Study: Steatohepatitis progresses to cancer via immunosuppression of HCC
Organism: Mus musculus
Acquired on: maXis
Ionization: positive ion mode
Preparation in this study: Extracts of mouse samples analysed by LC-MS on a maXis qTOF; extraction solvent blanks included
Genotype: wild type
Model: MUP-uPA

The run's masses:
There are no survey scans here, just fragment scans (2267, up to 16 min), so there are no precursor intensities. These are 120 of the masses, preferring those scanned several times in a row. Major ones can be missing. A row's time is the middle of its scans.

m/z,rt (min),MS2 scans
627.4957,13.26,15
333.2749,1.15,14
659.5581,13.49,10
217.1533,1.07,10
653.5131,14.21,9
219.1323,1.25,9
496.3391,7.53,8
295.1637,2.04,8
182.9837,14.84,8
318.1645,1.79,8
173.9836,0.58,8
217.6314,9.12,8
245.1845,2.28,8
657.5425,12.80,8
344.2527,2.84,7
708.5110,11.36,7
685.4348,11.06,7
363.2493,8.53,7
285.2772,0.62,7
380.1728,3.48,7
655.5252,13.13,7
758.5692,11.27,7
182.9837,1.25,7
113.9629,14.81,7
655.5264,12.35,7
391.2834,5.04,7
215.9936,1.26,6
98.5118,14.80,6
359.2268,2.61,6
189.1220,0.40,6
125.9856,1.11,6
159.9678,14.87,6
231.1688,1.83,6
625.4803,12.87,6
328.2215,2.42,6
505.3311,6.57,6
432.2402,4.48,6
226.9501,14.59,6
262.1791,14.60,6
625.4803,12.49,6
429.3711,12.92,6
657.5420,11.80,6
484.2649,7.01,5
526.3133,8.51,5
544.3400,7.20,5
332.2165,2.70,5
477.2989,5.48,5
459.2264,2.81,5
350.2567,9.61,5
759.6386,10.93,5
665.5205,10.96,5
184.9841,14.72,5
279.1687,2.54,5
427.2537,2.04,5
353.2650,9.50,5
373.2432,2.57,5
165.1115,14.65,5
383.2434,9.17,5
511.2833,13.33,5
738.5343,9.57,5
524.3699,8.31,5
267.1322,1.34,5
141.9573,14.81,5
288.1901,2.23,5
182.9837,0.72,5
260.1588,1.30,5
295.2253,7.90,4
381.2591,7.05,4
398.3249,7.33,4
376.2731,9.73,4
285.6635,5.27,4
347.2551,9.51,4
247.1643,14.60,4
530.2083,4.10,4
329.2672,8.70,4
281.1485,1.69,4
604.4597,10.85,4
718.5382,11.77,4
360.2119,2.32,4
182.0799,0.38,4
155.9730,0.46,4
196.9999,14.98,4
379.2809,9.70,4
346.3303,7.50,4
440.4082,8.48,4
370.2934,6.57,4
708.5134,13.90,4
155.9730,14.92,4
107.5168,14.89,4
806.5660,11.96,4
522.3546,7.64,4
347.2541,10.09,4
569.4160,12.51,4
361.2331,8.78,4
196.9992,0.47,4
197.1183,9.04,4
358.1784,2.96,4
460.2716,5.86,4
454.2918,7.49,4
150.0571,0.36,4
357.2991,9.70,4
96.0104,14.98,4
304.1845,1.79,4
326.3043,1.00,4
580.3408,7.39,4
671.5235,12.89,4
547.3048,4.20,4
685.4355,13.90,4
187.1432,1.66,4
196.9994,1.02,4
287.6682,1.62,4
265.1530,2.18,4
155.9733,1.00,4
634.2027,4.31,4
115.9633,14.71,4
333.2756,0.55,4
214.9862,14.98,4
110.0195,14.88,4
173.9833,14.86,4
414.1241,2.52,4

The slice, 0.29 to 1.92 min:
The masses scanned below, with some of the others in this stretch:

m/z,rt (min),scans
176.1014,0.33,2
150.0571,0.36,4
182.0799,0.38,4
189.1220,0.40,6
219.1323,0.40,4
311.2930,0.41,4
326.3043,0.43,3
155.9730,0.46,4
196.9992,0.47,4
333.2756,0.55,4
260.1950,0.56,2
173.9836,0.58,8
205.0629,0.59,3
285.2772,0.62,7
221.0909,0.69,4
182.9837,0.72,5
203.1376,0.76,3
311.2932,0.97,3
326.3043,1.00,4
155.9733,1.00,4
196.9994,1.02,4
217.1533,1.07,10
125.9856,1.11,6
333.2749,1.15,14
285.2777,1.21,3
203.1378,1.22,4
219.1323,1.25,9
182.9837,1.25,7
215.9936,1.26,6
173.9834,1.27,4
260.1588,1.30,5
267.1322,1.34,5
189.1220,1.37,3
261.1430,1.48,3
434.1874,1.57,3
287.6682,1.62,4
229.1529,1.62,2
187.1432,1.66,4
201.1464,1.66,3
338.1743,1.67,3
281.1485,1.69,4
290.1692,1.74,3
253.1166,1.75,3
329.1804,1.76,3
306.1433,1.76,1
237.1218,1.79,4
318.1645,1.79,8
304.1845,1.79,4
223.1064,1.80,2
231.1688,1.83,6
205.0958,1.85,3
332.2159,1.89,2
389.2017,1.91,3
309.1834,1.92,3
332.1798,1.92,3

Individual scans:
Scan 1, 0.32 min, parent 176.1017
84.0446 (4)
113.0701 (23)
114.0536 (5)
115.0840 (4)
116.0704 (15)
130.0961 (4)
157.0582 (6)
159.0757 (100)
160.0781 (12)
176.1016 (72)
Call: Formula C6H13N3O3, ion [M+H]+. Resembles Citrulline (NC(=O)NCCCC(N)C(=O)O) but not peak for peak; possibly an isomer. Belongs to Carboxylic acids and derivatives.
Assigned peaks:
113.0701 C5H9N2O+ loss of CH5NO2
114.0536 C5H8NO2+ loss of CH6N2O
116.0704 C5H10NO2+ loss of CH4N2O
130.0961 C5H12N3O+ loss of CH2O2
159.0757 C6H11N2O3+ loss of NH3
176.1016 precursor

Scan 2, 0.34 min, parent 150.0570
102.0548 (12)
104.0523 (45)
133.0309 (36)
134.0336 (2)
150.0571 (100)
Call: Methionine, CSCCC(N)C(=O)O; C5H11NO2S, [M+H]+. No standard was run. (p = 0.91). Class: Carboxylic acids and derivatives.
Structure candidates for C5H11NO2S [M+H]+, most likely first:
91% Methionine, CSCCC(N)C(=O)O
9% something else
Assigned peaks:
102.0548 C4H8NO2+ loss of CH4S
104.0523 C4H10NS+ loss of CH2O2
133.0309 C5H9O2S+ loss of NH3
150.0571 precursor

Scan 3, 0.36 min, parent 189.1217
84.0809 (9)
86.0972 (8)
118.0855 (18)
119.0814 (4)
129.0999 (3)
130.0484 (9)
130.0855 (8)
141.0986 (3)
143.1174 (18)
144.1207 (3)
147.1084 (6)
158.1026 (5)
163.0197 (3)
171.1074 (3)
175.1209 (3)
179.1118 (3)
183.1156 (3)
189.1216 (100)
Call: Ion C8H17N2O3+, likely [M+H]+ of C8H16N2O3; structure open. (p = 0.93). Class: Carboxylic acids and derivatives.
Structure candidates for C8H16N2O3 [M+H]+, most likely first:
13% Ala-Val, CC(N)C(=O)NC(C(=O)O)C(C)C
11% 2-(3-aminopropanoylamino)-3-methylbutanoic acid, CC(C)C(NC(=O)CCN)C(=O)O
3% N-alpha-acetyllysine, CC(=O)NC(CCCCN)C(=O)O
73% something else
Assigned peaks:
84.0809 C5H10N+ loss of C3H7NO3
86.0972 C5H12N+ loss of C3H5NO3
118.0855 C5H12NO2+ loss of C3H5NO
119.0814 C4H11N2O2+ loss of C4H6O
129.0999 C6H13N2O+ loss of C2H4O2
130.0484 C5H8NO3+ loss of C3H9N
130.0855 C6H12NO2+ loss of C2H5NO
143.1174 C7H15N2O+ loss of CH2O2
189.1216 precursor

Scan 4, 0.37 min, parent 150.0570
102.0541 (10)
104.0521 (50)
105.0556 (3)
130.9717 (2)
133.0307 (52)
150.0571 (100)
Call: Methionine, CSCCC(N)C(=O)O; C5H11NO2S, [M+H]+. No standard was run. (p = 0.91). Class: Carboxylic acids and derivatives.
Structure candidates for C5H11NO2S [M+H]+, most likely first:
91% Methionine, CSCCC(N)C(=O)O
9% something else
Assigned peaks:
102.0541 C4H8NO2+ loss of CH4S
104.0521 C4H10NS+ loss of CH2O2
133.0307 C5H9O2S+ loss of NH3
150.0571 precursor

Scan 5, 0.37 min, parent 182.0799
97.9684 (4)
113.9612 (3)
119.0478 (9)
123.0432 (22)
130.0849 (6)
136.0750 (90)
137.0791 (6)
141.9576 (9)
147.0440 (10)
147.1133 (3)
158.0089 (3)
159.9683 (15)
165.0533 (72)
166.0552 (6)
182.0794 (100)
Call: [M+H]+ of C9H11NO3. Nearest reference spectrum Tyrosine, c1(O)ccc(CC(N)C(=O)O)cc1; the fit is partial, so an isomer is as likely. Belongs to Organic acids and derivatives / Carboxylic acids and derivatives.
Assigned peaks:
119.0478 C8H7O+ loss of CH5NO2
123.0432 C7H7O2+ loss of C2H5NO
136.0750 C8H10NO+ loss of CH2O2
147.0440 C9H7O2+ loss of H2O + NH3
165.0533 C9H9O3+ loss of NH3
182.0794 precursor

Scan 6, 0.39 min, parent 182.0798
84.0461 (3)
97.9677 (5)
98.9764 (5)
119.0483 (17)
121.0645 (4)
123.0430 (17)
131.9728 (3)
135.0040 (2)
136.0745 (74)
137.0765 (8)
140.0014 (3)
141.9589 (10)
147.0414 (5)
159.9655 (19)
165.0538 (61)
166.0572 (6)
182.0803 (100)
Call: Tyrosine, NC(Cc1ccc(O)cc1)C(=O)O; C9H11NO3, [M+H]+. No standard was run. (p = 0.91). Class: Carboxylic acids and derivatives.
Structure candidates for C9H11NO3 [M+H]+, most likely first:
91% Tyrosine, NC(Cc1ccc(O)cc1)C(=O)O
9% something else
Assigned peaks:
119.0483 C8H7O+ loss of CH5NO2
121.0645 C8H9O+ loss of CH3NO2
123.0430 C7H7O2+ loss of C2H5NO
136.0745 C8H10NO+ tyrosine immonium
147.0414 C9H7O2+ loss of H2O + NH3
165.0538 C9H9O3+ loss of NH3
182.0803 precursor

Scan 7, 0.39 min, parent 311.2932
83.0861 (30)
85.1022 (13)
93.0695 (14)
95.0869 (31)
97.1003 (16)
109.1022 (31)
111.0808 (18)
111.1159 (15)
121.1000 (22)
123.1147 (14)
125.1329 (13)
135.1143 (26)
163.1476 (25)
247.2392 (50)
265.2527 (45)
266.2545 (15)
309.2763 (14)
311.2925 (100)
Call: Tentative: FA 18:1 ethyl ester (C20H38O2, [M+H]+). Double-bond position and branching are not determined. (fatty acid ester).
Assigned peaks:
83.0861 C6H11+
85.1022 C6H13+
93.0695 C7H9+
97.1003 C7H13+
109.1022 C8H13+
111.0808 C7H11O+
111.1159 C8H15+
121.1000 C9H13+
123.1147 C9H15+ loss of C11H24O2
125.1329 C9H17+ loss of C11H22O2
135.1143 C10H15+
163.1476 C12H19+
247.2392 C18H31+
265.2527 C18H33O+ loss of C2H6O
311.2925 precursor

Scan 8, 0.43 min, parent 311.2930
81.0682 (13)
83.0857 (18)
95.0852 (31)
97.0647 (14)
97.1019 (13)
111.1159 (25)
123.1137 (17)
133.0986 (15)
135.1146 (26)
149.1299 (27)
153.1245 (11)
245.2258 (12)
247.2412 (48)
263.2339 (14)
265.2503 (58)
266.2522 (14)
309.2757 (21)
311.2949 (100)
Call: Ion formula C20H39O2+; adduct and structure open. May be an in-source fragment. (p = 0.99).
Assigned peaks:
81.0682 C6H9+
83.0857 C6H11+
95.0852 C7H11+
97.0647 C6H9O+
97.1019 C7H13+
111.1159 C8H15+
133.0986 C10H13+
135.1146 C10H15+
149.1299 C11H17+
245.2258 C18H29+
247.2412 C18H31+
263.2339 C18H31O+
265.2503 C18H33O+ loss of C2H6O
311.2949 precursor

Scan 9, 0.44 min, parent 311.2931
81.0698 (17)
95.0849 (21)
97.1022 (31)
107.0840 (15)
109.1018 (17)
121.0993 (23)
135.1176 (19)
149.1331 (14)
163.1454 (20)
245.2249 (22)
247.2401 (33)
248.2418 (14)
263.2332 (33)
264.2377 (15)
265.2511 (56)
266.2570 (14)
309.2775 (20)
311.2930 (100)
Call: Ion formula C20H39O2+; adduct and structure open. (p = 1.00). Class: Fatty Acyls. May be an in-source fragment.
Assigned peaks:
81.0698 C6H9+
95.0849 C7H11+
97.1022 C7H13+
107.0840 C8H11+
109.1018 C8H13+
121.0993 C9H13+
135.1176 C10H15+
149.1331 C11H17+
163.1454 C12H19+
245.2249 C18H29+
247.2401 C18H31+
263.2332 C18H31O+
265.2511 C18H33O+ loss of C2H6O
311.2930 precursor

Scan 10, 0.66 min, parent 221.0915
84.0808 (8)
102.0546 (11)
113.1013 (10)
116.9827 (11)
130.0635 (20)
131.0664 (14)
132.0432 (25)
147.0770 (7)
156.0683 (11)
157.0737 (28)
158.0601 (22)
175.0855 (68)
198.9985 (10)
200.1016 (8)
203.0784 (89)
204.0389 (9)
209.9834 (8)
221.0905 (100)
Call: Ion C11H13N2O3+, likely [M+H]+ of C11H12N2O3; structure open. (p = 0.80).
Assigned peaks:
84.0808 C5H10N+ loss of C6H3NO3
102.0546 C4H8NO2+ loss of C7H5NO
130.0635 C9H8N+ loss of C2H5NO3
132.0432 C8H6NO+ loss of C3H7NO2
157.0737 C10H9N2+ loss of CH2O2 + H2O
158.0601 C10H8NO+ loss of CH5NO2
175.0855 C10H11N2O+ loss of CH2O2
203.0784 C11H11N2O2+ loss of H2O
221.0905 precursor

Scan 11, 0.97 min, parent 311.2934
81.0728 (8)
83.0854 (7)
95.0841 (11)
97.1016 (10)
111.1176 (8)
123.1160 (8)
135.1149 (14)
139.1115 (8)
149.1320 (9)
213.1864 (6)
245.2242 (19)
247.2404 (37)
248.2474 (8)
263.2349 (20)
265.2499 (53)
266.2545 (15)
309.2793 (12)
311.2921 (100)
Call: Ion formula C20H39O2+; adduct and structure open. (p = 1.00). Class: Fatty Acyls. May be an in-source fragment.
Assigned peaks:
83.0854 C6H11+
95.0841 C7H11+
97.1016 C7H13+
111.1176 C8H15+
123.1160 C9H15+ loss of C11H24O2
135.1149 C10H15+
139.1115 C9H15O+ loss of C11H24O
149.1320 C11H17+
245.2242 C18H29+
247.2404 C18H31+
263.2349 C18H31O+
265.2499 C18H33O+ loss of C2H6O
311.2921 precursor

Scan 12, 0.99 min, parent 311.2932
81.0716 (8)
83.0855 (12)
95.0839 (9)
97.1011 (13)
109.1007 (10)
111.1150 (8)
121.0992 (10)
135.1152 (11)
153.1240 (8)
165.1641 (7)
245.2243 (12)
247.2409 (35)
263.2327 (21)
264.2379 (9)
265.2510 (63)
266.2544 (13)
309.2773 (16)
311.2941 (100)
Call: Ion formula C20H39O2+; adduct and structure open. (p = 1.00). Class: Fatty Acyls. May be an in-source fragment.
Assigned peaks:
83.0855 C6H11+
95.0839 C7H11+
97.1011 C7H13+
109.1007 C8H13+
111.1150 C8H15+
121.0992 C9H13+
135.1152 C10H15+
165.1641 C12H21+ loss of C8H18O2
245.2243 C18H29+
247.2409 C18H31+
263.2327 C18H31O+
265.2510 C18H33O+ loss of C2H6O
311.2941 precursor

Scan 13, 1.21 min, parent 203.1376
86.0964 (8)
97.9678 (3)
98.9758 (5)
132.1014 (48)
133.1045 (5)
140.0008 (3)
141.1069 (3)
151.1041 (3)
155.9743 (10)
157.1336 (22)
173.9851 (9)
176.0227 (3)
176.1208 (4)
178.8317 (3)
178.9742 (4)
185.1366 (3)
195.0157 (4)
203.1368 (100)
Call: Ion C9H19N2O3+, likely [M+H]+ of C9H18N2O3; structure open. (p = 0.94). Class: Carboxylic acids and derivatives.
Structure candidates for C9H18N2O3 [M+H]+, most likely first:
35% Ala-Leu, CC(C)CC(NC(=O)C(C)N)C(=O)O
32% Ala-Ile, CCC(C)C(NC(=O)C(C)N)C(=O)O
33% something else
Assigned peaks:
86.0964 C5H12N+ loss of C4H7NO3
132.1014 C6H14NO2+ loss of C3H5NO
157.1336 C8H17N2O+ loss of CH2O2
203.1368 precursor

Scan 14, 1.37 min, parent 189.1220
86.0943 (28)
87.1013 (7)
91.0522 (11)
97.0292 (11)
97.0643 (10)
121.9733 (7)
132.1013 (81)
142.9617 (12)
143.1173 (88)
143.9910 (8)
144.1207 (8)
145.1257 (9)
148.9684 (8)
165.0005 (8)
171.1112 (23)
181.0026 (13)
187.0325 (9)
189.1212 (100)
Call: Ion C8H17N2O3+, likely [M+H]+ of C8H16N2O3; structure open. (p = 0.94). Class: Carboxylic acids and derivatives.
Structure candidates for C8H16N2O3 [M+H]+, most likely first:
17% Gly-Ile, CCC(C)C(NC(=O)CN)C(=O)O
83% something else
Assigned peaks:
86.0943 C5H12N+ loss of C3H5NO3
91.0522 C7H7+
97.0292 C5H5O2+
97.0643 C6H9O+ loss of C2H8N2O2
132.1013 C6H14NO2+ loss of C2H3NO
143.1173 C7H15N2O+ loss of CH2O2
171.1112 C8H15N2O2+ loss of H2O
189.1212 precursor

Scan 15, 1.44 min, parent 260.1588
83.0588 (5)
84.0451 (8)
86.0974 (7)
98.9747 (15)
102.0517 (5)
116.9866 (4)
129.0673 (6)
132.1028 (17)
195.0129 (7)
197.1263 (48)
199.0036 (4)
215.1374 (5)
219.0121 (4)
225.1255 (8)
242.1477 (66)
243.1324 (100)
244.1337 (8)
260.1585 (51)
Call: Ion C11H22N3O4+, likely [M+H]+ of C11H21N3O4; structure open. (p = 0.96). Class: Carboxylic acids and derivatives.
Assigned peaks:
83.0588 C4H7N2+ loss of C7H15NO4
84.0451 C4H6NO+ loss of C7H16N2O3
86.0974 C5H12N+ loss of C6H10N2O4
132.1028 C6H14NO2+ loss of C5H8N2O2
197.1263 C10H17N2O2+ loss of CH5NO2
215.1374 C10H19N2O3+ loss of CH3NO
242.1477 C11H20N3O3+ loss of H2O
243.1324 C11H19N2O4+ loss of NH3
260.1585 precursor

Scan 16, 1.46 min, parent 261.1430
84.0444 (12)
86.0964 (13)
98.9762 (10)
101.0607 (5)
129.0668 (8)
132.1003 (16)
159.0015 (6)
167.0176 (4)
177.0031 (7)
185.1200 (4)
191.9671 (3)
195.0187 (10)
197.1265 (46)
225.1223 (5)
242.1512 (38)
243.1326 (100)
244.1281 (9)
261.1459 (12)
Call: Ion C11H21N2O5+, likely [M+H]+ of C11H20N2O5; structure open. (p = 0.94). Class: Carboxylic acids and derivatives.
Structure candidates for C11H20N2O5 [M+H]+, most likely first:
17% Glu-Leu, CC(C)CC(NC(=O)C(N)CCC(=O)O)C(=O)O
14% glutamylisoleucine, CCC(C)C(NC(=O)C(N)CCC(=O)O)C(=O)O
5% gamma-Glutamylleucine, CC(C)CC(NC(=O)CCC(N)C(=O)O)C(=O)O
64% something else
Assigned peaks:
84.0444 C4H6NO+ loss of C7H15NO4
86.0964 C5H12N+ loss of C6H9NO5
101.0607 C5H9O2+ loss of C6H12N2O3
129.0668 C5H9N2O2+ loss of C6H12O3
132.1003 C6H14NO2+ loss of C5H7NO3
197.1265 C10H17N2O2+ loss of CH2O2 + H2O
225.1223 C11H17N2O3+ loss of 2 H2O
243.1326 C11H19N2O4+ loss of H2O
261.1459 precursor

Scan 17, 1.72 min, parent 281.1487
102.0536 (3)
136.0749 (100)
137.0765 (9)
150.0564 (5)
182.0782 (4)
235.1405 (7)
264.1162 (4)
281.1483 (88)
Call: Ion C14H21N2O4+, likely [M+H]+ of C14H20N2O4; structure open. (p = 0.93). Class: Carboxylic acids and derivatives.
Assigned peaks:
136.0749 C8H10NO+ loss of C6H11NO3
235.1405 C13H19N2O2+ loss of CH2O2
281.1483 precursor

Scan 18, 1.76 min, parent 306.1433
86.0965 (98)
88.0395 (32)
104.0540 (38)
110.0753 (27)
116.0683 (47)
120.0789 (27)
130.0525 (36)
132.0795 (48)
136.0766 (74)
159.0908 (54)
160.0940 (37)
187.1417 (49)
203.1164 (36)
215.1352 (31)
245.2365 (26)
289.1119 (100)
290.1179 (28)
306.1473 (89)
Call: Small ions: 116.0683 C5H10NO2+, 88.0395 C3H6NO2+, 86.0965 C5H12N+. No confident formula. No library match.

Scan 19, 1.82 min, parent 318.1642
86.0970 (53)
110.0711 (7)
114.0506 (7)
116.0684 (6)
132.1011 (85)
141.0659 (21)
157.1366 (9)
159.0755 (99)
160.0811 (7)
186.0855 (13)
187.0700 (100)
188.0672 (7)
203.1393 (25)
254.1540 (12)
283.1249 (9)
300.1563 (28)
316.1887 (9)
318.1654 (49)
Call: Ion C13H24N3O6+, likely [M+H]+ of C13H23N3O6; structure open. (p = 0.95). Class: Polypeptides.
Structure candidates for C13H23N3O6 [M+H]+, most likely first:
17% Asp-Ala-Leu, CC(C)CC(NC(=O)C(C)NC(=O)C(N)CC(=O)O)C(=O)O
11% Asp-Ala-Ile, CCC(C)C(NC(=O)C(C)NC(=O)C(N)CC(=O)O)C(=O)O
72% something else
Assigned peaks:
86.0970 C5H12N+
110.0711 C5H8N3+
116.0684 C5H10NO2+
132.1011 C6H14NO2+ loss of C7H10N2O4
141.0659 C6H9N2O2+ loss of C7H15NO4
159.0755 C6H11N2O3+ loss of C7H13NO3
186.0855 C7H12N3O3+ loss of C6H12O3
187.0700 C7H11N2O4+ loss of C6H13NO2
203.1393 C9H19N2O3+ loss of C4H5NO3
283.1249 C13H19N2O5+ loss of H2O + NH3
300.1563 C13H22N3O5+ loss of H2O
318.1654 precursor

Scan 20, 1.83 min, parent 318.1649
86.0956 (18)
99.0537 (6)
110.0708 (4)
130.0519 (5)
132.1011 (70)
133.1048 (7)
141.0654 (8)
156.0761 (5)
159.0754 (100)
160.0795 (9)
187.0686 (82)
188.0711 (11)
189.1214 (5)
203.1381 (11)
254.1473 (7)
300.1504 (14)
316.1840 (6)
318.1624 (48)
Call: Ion C13H24N3O6+, likely [M+H]+ of C13H23N3O6; structure open. (p = 0.95). Class: Polypeptides.
Structure candidates for C13H23N3O6 [M+H]+, most likely first:
17% Asp-Ala-Leu, CC(C)CC(NC(=O)C(C)NC(=O)C(N)CC(=O)O)C(=O)O
11% Asp-Ala-Ile, CCC(C)C(NC(=O)C(C)NC(=O)C(N)CC(=O)O)C(=O)O
72% something else
Assigned peaks:
86.0956 C5H12N+
99.0537 C4H7N2O+
110.0708 C5H8N3+
132.1011 C6H14NO2+ loss of C7H10N2O4
141.0654 C6H9N2O2+ loss of C7H15NO4
156.0761 C6H10N3O2+ loss of C7H14O4
159.0754 C6H11N2O3+ loss of C7H13NO3
187.0686 C7H11N2O4+ loss of C6H13NO2
189.1214 C8H17N2O3+ loss of C5H7NO3
203.1381 C9H19N2O3+ loss of C4H5NO3
254.1473 C12H20N3O3+ loss of CH2O2 + H2O
300.1504 C13H22N3O5+ loss of H2O
318.1624 precursor

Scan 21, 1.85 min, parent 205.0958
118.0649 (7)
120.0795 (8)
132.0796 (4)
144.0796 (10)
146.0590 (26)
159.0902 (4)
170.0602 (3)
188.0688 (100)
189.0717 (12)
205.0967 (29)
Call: Neutral formula C11H12N2O2 ([M+H]+); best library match Tryptophan, SMILES c1ccc2c(CC(N)C(=O)O)c[nH]c2c1. Could also be O=C(O)CNCc1c[nH]c2ccccc12. (Organoheterocyclic compounds > Indoles and derivatives).
Assigned peaks:
118.0649 C8H8N+ loss of C3H5NO2
132.0796 C9H10N+ loss of C2H3NO2
144.0796 C10H10N+ loss of CH3NO2
146.0590 C9H8NO+ loss of C2H5NO
159.0902 C10H11N2+ loss of CH2O2
170.0602 C11H8NO+ loss of H2O + NH3
188.0688 C11H10NO2+ loss of NH3
205.0967 precursor

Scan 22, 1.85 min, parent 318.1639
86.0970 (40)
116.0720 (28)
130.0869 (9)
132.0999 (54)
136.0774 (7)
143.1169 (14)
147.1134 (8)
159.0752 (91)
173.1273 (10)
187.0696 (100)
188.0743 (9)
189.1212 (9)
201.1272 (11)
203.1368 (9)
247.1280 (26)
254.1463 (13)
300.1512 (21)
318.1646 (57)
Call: Ion C13H24N3O6+, likely [M+H]+ of C13H23N3O6; structure open. (p = 0.94).
Assigned peaks:
86.0970 C5H12N+
130.0869 C6H12NO2+ loss of C7H12N2O4
132.0999 C6H14NO2+ loss of C7H10N2O4
143.1169 C7H15N2O+ loss of C6H9NO5
147.1134 C6H15N2O2+ loss of C7H9NO4
159.0752 C6H11N2O3+ loss of C7H13NO3
173.1273 C8H17N2O2+ loss of C5H7NO4
187.0696 C7H11N2O4+ loss of C6H13NO2
189.1212 C8H17N2O3+ loss of C5H7NO3
203.1368 C9H19N2O3+ loss of C4H5NO3
247.1280 C10H19N2O5+ loss of C3H5NO
300.1512 C13H22N3O5+ loss of H2O
318.1646 precursor

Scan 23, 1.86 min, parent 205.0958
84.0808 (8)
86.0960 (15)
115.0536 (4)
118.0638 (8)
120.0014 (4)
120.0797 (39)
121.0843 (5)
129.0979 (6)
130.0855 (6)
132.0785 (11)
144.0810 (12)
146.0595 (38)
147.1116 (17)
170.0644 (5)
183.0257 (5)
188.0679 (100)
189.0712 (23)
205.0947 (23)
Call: Ion formula C11H13N2O2+; adduct and structure open. (p = 1.00).
Assigned peaks:
84.0808 C5H10N+ loss of C6H3NO2
118.0638 C8H8N+ loss of C3H5NO2
120.0797 C8H10N+ loss of C3H3NO2
132.0785 C9H10N+ loss of C2H3NO2
144.0810 C10H10N+ loss of CH3NO2
146.0595 C9H8NO+ loss of C2H5NO
188.0679 C11H10NO2+ loss of NH3
205.0947 precursor

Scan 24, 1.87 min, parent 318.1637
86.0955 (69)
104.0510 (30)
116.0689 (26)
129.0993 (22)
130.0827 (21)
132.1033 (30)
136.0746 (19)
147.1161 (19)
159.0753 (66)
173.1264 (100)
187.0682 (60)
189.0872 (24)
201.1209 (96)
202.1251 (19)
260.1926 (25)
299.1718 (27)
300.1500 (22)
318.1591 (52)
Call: Mass differences fit H2O to 300.1500. Small ions: 116.0689 C5H10NO2+, 86.0955 C5H12N+. No confident formula. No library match.

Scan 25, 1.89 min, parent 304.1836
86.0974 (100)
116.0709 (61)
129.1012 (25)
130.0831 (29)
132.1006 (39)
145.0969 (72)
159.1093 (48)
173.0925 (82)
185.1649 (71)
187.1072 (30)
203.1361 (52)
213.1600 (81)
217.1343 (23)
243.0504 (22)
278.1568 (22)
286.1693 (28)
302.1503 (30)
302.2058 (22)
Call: Ion C13H26N3O5+, likely [M+H]+ of C13H25N3O5; structure open. This scan alone may not settle the call. (p = 0.80).
Assigned peaks:
86.0974 C5H12N+
116.0709 C5H10NO2+ loss of C8H16N2O3
129.1012 C6H13N2O+ loss of C7H13NO4
132.1006 C6H14NO2+ loss of C7H12N2O3
145.0969 C6H13N2O2+ loss of C7H13NO3
173.0925 C7H13N2O3+ loss of C6H13NO2
185.1649 C10H21N2O+ loss of C3H5NO4
187.1072 C8H15N2O3+ loss of C5H11NO2
203.1361 C9H19N2O3+ loss of C4H7NO2
213.1600 C11H21N2O2+ loss of C2H5NO3

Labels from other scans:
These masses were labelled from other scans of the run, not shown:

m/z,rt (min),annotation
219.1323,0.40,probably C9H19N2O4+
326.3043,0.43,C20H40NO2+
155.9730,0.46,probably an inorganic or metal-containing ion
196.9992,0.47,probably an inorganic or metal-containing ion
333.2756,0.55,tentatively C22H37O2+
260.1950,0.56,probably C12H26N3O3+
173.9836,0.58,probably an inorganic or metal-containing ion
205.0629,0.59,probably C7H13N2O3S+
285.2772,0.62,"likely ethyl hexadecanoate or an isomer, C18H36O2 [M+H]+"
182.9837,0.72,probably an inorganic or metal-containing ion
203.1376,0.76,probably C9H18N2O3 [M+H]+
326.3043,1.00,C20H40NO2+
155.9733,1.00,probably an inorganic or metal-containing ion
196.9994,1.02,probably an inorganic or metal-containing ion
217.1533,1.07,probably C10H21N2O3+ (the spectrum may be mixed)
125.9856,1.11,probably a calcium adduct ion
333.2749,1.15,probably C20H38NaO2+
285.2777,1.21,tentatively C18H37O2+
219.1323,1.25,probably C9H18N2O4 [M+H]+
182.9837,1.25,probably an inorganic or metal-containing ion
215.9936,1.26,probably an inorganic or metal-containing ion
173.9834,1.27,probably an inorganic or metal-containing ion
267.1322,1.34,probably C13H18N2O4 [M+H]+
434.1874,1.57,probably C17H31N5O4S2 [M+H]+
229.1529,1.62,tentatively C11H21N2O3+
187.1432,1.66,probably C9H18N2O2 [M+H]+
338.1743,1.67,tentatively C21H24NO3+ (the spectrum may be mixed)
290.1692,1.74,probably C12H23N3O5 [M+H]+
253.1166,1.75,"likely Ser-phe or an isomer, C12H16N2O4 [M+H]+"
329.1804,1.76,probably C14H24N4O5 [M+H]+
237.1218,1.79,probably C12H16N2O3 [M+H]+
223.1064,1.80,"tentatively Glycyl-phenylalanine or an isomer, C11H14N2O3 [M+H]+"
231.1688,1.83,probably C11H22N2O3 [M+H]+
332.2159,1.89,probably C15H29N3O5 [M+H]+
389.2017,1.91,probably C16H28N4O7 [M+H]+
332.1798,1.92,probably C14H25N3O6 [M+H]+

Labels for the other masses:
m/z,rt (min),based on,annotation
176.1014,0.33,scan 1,"tentatively Citrulline or an isomer, C6H13N3O3 [M+H]+"
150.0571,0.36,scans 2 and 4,"Methionine, C5H11NO2S [M+H]+"
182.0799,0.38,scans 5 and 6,"Tyrosine, C9H11NO3 [M+H]+"
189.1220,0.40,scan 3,probably C8H16N2O3 [M+H]+
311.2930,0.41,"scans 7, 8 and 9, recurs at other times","tentatively FA 18:1 ethyl ester or an isomer, C20H38O2 [M+H]+ (perhaps background, or a peak's tail)"
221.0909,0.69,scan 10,probably C11H12N2O3 [M+H]+
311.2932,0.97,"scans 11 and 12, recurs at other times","C20H39O2+ (perhaps background, or a peak's tail)"
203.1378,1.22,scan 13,probably C9H18N2O3 [M+H]+
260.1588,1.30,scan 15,probably C11H21N3O4 [M+H]+
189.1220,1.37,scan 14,probably C8H16N2O3 [M+H]+
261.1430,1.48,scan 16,probably C11H20N2O5 [M+H]+
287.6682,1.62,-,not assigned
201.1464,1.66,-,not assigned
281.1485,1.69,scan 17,probably C14H20N2O4 [M+H]+
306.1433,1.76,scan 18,not assigned
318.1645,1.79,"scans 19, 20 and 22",probably C13H23N3O6 [M+H]+
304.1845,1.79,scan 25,probably C13H25N3O5 [M+H]+
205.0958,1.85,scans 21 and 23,"putatively Tryptophan or an isomer, C11H12N2O2 [M+H]+"
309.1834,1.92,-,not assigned